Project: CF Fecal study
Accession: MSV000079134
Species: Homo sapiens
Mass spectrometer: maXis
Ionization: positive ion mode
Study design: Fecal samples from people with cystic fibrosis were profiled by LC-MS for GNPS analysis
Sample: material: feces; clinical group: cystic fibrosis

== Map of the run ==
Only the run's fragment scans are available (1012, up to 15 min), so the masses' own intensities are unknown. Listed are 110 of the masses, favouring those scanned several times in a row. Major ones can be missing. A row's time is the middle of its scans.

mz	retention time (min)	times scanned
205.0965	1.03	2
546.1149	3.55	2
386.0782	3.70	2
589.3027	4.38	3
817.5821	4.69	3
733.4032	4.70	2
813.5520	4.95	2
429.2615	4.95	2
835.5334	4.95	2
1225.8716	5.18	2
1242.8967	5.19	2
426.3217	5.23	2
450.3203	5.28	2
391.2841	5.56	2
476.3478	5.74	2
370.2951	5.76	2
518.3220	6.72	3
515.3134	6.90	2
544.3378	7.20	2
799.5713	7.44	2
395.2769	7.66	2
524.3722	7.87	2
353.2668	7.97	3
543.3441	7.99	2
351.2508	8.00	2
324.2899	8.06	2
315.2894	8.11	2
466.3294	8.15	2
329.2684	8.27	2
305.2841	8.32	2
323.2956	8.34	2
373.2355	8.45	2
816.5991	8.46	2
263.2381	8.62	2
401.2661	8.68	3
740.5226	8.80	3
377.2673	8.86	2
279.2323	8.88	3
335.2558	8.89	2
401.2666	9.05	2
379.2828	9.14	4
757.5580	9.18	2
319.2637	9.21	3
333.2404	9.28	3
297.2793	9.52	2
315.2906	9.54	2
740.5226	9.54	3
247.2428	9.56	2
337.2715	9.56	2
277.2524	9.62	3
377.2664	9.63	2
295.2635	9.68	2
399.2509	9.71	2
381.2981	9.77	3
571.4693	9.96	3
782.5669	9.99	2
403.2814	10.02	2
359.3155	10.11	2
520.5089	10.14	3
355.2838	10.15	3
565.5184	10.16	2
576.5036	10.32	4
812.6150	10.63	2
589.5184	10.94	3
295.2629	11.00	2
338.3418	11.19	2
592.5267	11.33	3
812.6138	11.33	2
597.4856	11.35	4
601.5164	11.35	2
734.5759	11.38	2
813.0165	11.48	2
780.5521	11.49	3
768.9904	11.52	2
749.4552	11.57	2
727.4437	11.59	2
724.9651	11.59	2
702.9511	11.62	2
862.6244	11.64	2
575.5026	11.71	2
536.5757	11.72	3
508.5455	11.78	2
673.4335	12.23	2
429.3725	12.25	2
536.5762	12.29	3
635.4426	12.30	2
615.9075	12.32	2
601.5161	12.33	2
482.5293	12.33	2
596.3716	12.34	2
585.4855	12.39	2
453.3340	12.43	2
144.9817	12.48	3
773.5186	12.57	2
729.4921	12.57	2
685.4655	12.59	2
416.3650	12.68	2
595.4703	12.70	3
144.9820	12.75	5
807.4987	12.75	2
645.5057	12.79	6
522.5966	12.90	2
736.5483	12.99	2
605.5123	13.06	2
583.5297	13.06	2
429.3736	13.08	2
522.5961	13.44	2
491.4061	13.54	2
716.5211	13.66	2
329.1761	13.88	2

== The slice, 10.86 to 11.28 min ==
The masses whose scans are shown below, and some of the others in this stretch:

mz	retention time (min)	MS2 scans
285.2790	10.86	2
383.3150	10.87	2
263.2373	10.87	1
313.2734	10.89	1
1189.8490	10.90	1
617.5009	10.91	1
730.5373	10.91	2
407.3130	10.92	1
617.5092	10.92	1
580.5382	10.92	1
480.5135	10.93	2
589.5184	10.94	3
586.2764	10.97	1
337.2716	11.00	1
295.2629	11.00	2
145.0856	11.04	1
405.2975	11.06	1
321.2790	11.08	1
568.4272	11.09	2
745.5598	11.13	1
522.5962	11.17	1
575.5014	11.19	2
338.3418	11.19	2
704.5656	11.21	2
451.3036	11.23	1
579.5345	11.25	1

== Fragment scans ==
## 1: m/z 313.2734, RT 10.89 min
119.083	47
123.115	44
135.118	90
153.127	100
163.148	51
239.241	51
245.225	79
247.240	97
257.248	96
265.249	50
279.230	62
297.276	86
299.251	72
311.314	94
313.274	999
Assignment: Likely formula C19H36O3 ([M+H]+, ion C19H37O3+).

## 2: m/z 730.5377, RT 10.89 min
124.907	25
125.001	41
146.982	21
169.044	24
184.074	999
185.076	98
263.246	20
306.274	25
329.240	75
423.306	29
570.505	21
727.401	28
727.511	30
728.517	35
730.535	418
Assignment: Likely formula C40H76NO8P ([M+H]+, ion C40H77NO8P+). Likely class: Glycerophospholipids.
Assigned peaks:
  184.074 C5H15NO4P+
  730.535 precursor

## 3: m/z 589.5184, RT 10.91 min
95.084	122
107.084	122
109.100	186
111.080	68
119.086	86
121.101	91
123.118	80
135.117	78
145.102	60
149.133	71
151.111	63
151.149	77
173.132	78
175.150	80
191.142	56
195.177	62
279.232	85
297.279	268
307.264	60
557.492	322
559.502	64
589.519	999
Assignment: Composition C38H69O4+; not identified further.
Assigned peaks:
  107.084 C8H11+
  109.100 C8H13+
  111.080 C7H11O+
  119.086 C9H11+
  121.101 C9H13+
  135.117 C10H15+
  149.133 C11H17+
  151.111 C10H15O+
  173.132 C13H17+
  191.142 C13H19O+
  279.232 C18H31O2+
  297.279 C19H37O2+
  307.264 C20H35O2+
  557.492 C37H65O3+ (loss of CH4O)
  589.519 precursor

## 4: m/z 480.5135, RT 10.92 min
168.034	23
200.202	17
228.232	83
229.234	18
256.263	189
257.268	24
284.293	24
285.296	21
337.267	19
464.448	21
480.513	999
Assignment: Likely formula C32H65NO ([M+H]+, ion C32H66NO+).
Assigned peaks:
  200.202 C12H26NO+
  228.232 C14H30NO+
  256.263 C16H34NO+
  284.293 C18H38NO+ (loss of C14H28)
  480.513 precursor
Possible structures for C32H65NO [M+H]+ (probability):
  0.46 N-octadecyltetradecanamide, CCCCCCCCCCCCCCCCCCNC(=O)CCCCCCCCCCCCC
  0.16 N-hexadecylhexadecanamide, CCCCCCCCCCCCCCCCNC(=O)CCCCCCCCCCCCCCC
  0.38 other

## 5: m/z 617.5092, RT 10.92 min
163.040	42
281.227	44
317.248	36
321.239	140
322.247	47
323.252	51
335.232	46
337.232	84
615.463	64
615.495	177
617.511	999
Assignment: Composition C37H70NaO5+; not identified further. A better scan would help confirm this.

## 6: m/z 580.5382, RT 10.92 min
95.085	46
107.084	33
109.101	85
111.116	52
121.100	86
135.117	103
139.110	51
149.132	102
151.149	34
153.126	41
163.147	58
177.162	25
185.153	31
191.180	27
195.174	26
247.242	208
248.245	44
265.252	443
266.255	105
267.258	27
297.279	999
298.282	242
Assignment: Low-mass fragments fit 163.147 C12H19+, 149.132 C11H17+, 135.117 C10H15+, 121.100 C9H13+, 109.101 C8H13+.

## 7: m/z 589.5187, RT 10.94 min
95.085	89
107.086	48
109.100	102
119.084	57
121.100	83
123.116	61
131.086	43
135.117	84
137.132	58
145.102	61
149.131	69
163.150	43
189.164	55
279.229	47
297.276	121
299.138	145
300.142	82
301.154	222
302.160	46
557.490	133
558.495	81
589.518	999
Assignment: Tentative composition C38H69O4+.
Assigned peaks:
  95.085 C7H11+
  107.086 C8H11+
  109.100 C8H13+
  121.100 C9H13+
  123.116 C9H15+
  135.117 C10H15+
  137.132 C10H17+
  149.131 C11H17+
  189.164 C14H21+
  279.229 C18H31O2+
  297.276 C19H37O2+
  557.490 C37H65O3+ (loss of CH4O)
  589.518 precursor

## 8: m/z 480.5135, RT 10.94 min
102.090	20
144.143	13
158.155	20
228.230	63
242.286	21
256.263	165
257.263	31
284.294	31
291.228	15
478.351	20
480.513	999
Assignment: Likely formula C32H65NO ([M+H]+, ion C32H66NO+). Likely class: Fatty Acyls. A better scan would help confirm this.
Assigned peaks:
  256.263 C16H34NO+
  284.294 C18H38NO+ (loss of C14H28)
  480.513 precursor
Possible structures for C32H65NO [M+H]+ (probability):
  0.46 N-hexadecylhexadecanamide, CCCCCCCCCCCCCCCCNC(=O)CCCCCCCCCCCCCCC
  0.15 N-octadecyltetradecanamide, CCCCCCCCCCCCCCCCCCNC(=O)CCCCCCCCCCCCC
  0.09 N-tetradecyloctadecanamide, CCCCCCCCCCCCCCCCCC(=O)NCCCCCCCCCCCCCC
  0.30 other

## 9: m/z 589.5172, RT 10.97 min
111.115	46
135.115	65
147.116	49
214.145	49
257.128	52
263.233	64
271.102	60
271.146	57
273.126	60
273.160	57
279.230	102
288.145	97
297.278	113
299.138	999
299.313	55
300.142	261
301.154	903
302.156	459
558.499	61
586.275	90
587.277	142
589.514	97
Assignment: Tentative composition C38H69O4+. A better scan would help confirm this. Much of the strong signal is not assigned to this ion.

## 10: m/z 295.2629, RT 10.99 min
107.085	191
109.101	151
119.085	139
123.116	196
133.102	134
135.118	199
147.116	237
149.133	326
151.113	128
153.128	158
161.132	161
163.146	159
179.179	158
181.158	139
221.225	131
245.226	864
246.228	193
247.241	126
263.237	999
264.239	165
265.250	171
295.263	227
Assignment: Likely formula C19H34O2 ([M+H]+, ion C19H35O2+). Likely class: Fatty Acyls.
Assigned peaks:
  107.085 C8H11+ (loss of C11H24O2)
  109.101 C8H13+ (loss of C11H22O2)
  119.085 C9H11+
  123.116 C9H15+ (loss of C10H20O2)
  133.102 C10H13+
  147.116 C11H15+
  149.133 C11H17+ (loss of C8H18O2)
  153.128 C10H17O+ (loss of C9H18O)
  161.132 C12H17+
  179.179 C13H23+ (loss of C6H12O2)
  181.158 C12H21O+ (loss of C7H14O)
  221.225 C16H29+ (loss of C3H6O2)
  245.226 C18H29+
  247.241 C18H31+ (loss of CH4O2)
  263.237 C18H31O+ (loss of CH4O)
  295.263 precursor

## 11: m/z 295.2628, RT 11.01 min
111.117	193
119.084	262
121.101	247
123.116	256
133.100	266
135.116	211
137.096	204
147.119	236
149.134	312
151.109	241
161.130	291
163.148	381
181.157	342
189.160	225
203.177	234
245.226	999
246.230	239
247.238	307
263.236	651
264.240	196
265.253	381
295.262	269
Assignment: Tentative composition C19H35O2+. A better scan would help confirm this.
Assigned peaks:
  111.117 C8H15+ (loss of C11H20O2)
  119.084 C9H11+
  121.101 C9H13+ (loss of C10H22O2)
  123.116 C9H15+ (loss of C10H20O2)
  133.100 C10H13+
  135.116 C10H15+ (loss of C9H20O2)
  137.096 C9H13O+ (loss of C10H22O)
  163.148 C12H19+ (loss of C7H16O2)
  181.157 C12H21O+ (loss of C7H14O)
  245.226 C18H29+
  263.236 C18H31O+ (loss of CH4O)
  265.253 C18H33O+ (loss of CH2O)
  295.262 precursor

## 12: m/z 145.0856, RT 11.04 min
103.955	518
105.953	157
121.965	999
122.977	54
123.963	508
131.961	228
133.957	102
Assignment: Tentative composition C7H13O3+. Much of the strong signal is not assigned to this ion.

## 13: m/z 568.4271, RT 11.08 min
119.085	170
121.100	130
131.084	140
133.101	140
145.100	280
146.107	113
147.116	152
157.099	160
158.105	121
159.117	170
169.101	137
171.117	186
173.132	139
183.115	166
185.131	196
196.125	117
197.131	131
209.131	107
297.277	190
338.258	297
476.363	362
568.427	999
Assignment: Low-mass fragments fit 173.132 C13H17+, 171.117 C13H15+, 169.101 C13H13+, 159.117 C12H15+, 147.116 C11H15+, 145.100 C11H13+, 133.101 C10H13+, 121.100 C9H13+, 119.085 C9H11+.

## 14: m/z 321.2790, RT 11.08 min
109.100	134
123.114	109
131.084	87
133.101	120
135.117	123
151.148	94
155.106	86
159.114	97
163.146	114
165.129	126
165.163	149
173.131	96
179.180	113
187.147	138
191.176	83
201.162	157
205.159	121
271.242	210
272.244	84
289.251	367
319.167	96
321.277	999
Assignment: Tentative composition C21H37O2+.

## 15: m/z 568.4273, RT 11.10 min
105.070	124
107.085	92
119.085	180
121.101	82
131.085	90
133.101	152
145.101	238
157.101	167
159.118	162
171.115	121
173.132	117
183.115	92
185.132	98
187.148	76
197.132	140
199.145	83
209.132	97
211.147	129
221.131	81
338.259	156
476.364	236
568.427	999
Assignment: Low-mass fragments fit 173.132 C13H17+, 157.101 C12H13+, 145.101 C11H13+, 133.101 C10H13+, 131.085 C10H11+, 121.101 C9H13+, 119.085 C9H11+, 107.085 C8H11+, 105.070 C8H9+.

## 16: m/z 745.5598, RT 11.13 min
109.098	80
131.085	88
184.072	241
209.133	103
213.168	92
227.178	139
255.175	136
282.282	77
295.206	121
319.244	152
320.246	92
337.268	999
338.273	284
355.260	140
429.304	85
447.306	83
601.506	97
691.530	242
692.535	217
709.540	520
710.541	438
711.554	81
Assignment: Precursor loses 2 H2O to 709.540. Low-mass fragments fit 131.085 C10H11+.

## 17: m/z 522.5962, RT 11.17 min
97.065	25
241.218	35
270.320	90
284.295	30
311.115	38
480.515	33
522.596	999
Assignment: Composition C36H76N+; not identified further. A better scan would help confirm this.

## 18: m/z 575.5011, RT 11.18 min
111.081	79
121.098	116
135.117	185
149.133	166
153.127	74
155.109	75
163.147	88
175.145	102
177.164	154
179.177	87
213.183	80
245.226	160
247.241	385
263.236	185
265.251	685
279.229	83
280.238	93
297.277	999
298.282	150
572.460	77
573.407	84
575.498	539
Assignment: Likely formula C35H68O4 ([M+Na]+, ion C35H68NaO4+). Likely class: Fatty Acyls. A better scan would help confirm this.
Assigned peaks:
  111.081 C7H11O+
  135.117 C10H15+
  149.133 C11H17+
  153.127 C10H17O+
  163.147 C12H19+
  177.164 C13H21+
  245.226 C18H29+
  247.241 C18H31+
  263.236 C18H31O+
  265.251 C18H33O+
  279.229 C16H32NaO2+
  297.277 C19H37O2+
  575.498 precursor
Possible structures for C35H68O4 [M+Na]+ (probability):
  0.05 3-hexadecanoyloxypropyl hexadecanoate, CCCCCCCCCCCCCCCC(=O)OCCCOC(=O)CCCCCCCCCCCCCCC
  0.03 2-hexadecanoyloxypropyl hexadecanoate, CCCCCCCCCCCCCCCC(=O)OCC(C)OC(=O)CCCCCCCCCCCCCCC
  0.03 methyl 18-hexadecanoyloxyoctadecanoate, CCCCCCCCCCCCCCCC(=O)OCCCCCCCCCCCCCCCCCC(=O)OC
  0.89 other

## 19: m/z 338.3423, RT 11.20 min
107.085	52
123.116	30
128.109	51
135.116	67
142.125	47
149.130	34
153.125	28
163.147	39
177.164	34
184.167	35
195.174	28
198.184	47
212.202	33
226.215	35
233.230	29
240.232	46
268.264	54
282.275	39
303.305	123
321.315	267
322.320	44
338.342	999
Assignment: Likely formula C22H43NO ([M+H]+, ion C22H44NO+).
Assigned peaks:
  107.085 C8H11+
  123.116 C9H15+
  135.116 C10H15+
  163.147 C12H19+
  177.164 C13H21+
  195.174 C13H23O+ (loss of C9H21N)
  198.184 C12H24NO+ (loss of C10H20)
  226.215 C14H28NO+ (loss of C8H16)
  240.232 C15H30NO+ (loss of C7H14)
  268.264 C17H34NO+ (loss of C5H10)
  303.305 C22H39+ (loss of H2O + NH3)
  321.315 C22H41O+ (loss of NH3)
  338.342 precursor

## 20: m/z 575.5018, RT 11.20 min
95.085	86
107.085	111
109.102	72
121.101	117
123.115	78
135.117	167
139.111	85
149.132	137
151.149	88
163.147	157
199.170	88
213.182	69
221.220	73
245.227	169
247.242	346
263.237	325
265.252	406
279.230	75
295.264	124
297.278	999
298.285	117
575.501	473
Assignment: Likely formula C35H68O4 ([M+Na]+, ion C35H68NaO4+). Likely class: Fatty Acyls. A better scan would help confirm this.
Assigned peaks:
  95.085 C7H11+
  107.085 C8H11+
  109.102 C8H13+
  121.101 C9H13+
  135.117 C10H15+
  139.111 C9H15O+
  149.132 C11H17+
  163.147 C12H19+
  245.227 C18H29+
  247.242 C18H31+
  263.237 C18H31O+
  265.252 C18H33O+
  295.264 C19H35O2+
  297.278 C19H37O2+
  575.501 precursor
Possible structures for C35H68O4 [M+Na]+ (probability):
  0.05 3-hexadecanoyloxypropyl hexadecanoate, CCCCCCCCCCCCCCCC(=O)OCCCOC(=O)CCCCCCCCCCCCCCC
  0.03 2-hexadecanoyloxypropyl hexadecanoate, CCCCCCCCCCCCCCCC(=O)OCC(C)OC(=O)CCCCCCCCCCCCCCC
  0.03 methyl 18-hexadecanoyloxyoctadecanoate, CCCCCCCCCCCCCCCC(=O)OCCCCCCCCCCCCCCCCCC(=O)OC
  0.89 other

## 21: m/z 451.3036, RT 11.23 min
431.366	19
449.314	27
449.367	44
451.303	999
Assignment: Tentative composition C24H44NaO6+.

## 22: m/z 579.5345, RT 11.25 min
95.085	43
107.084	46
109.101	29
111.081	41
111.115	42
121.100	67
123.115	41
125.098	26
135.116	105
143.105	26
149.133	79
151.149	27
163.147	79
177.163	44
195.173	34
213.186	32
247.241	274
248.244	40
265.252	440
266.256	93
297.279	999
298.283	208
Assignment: Tentative composition C37H71O4+.
Assigned peaks:
  95.085 C7H11+
  107.084 C8H11+
  111.081 C7H11O+
  121.100 C9H13+
  135.116 C10H15+
  149.133 C11H17+
  163.147 C12H19+
  177.163 C13H21+
  247.241 C18H31+
  265.252 C18H33O+
  297.279 C19H37O2+

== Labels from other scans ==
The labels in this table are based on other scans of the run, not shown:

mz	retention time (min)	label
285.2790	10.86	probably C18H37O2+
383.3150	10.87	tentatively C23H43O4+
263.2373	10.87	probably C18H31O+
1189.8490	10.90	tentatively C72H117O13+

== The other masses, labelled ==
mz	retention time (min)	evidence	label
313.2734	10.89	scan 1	probably C19H36O3 [M+H]+
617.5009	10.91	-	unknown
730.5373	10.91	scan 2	probably C40H76NO8P [M+H]+
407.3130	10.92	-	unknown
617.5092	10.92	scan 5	probably C37H70NaO5+
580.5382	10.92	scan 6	unknown
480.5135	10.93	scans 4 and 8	probably C32H65NO [M+H]+
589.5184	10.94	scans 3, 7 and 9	C38H69O4+
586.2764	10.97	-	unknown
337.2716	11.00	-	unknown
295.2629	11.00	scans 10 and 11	probably C19H34O2 [M+H]+
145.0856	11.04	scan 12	tentatively C7H13O3+ (the spectrum may be mixed)
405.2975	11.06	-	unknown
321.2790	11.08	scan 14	tentatively C21H37O2+
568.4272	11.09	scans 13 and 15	unknown
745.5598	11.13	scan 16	unknown
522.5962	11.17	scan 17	probably C36H76N+
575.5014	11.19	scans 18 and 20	probably C35H68O4 [M+Na]+
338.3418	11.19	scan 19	probably C22H43NO [M+H]+
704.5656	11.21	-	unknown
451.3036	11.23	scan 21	tentatively C24H44NaO6+
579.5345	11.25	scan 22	tentatively C37H71O4+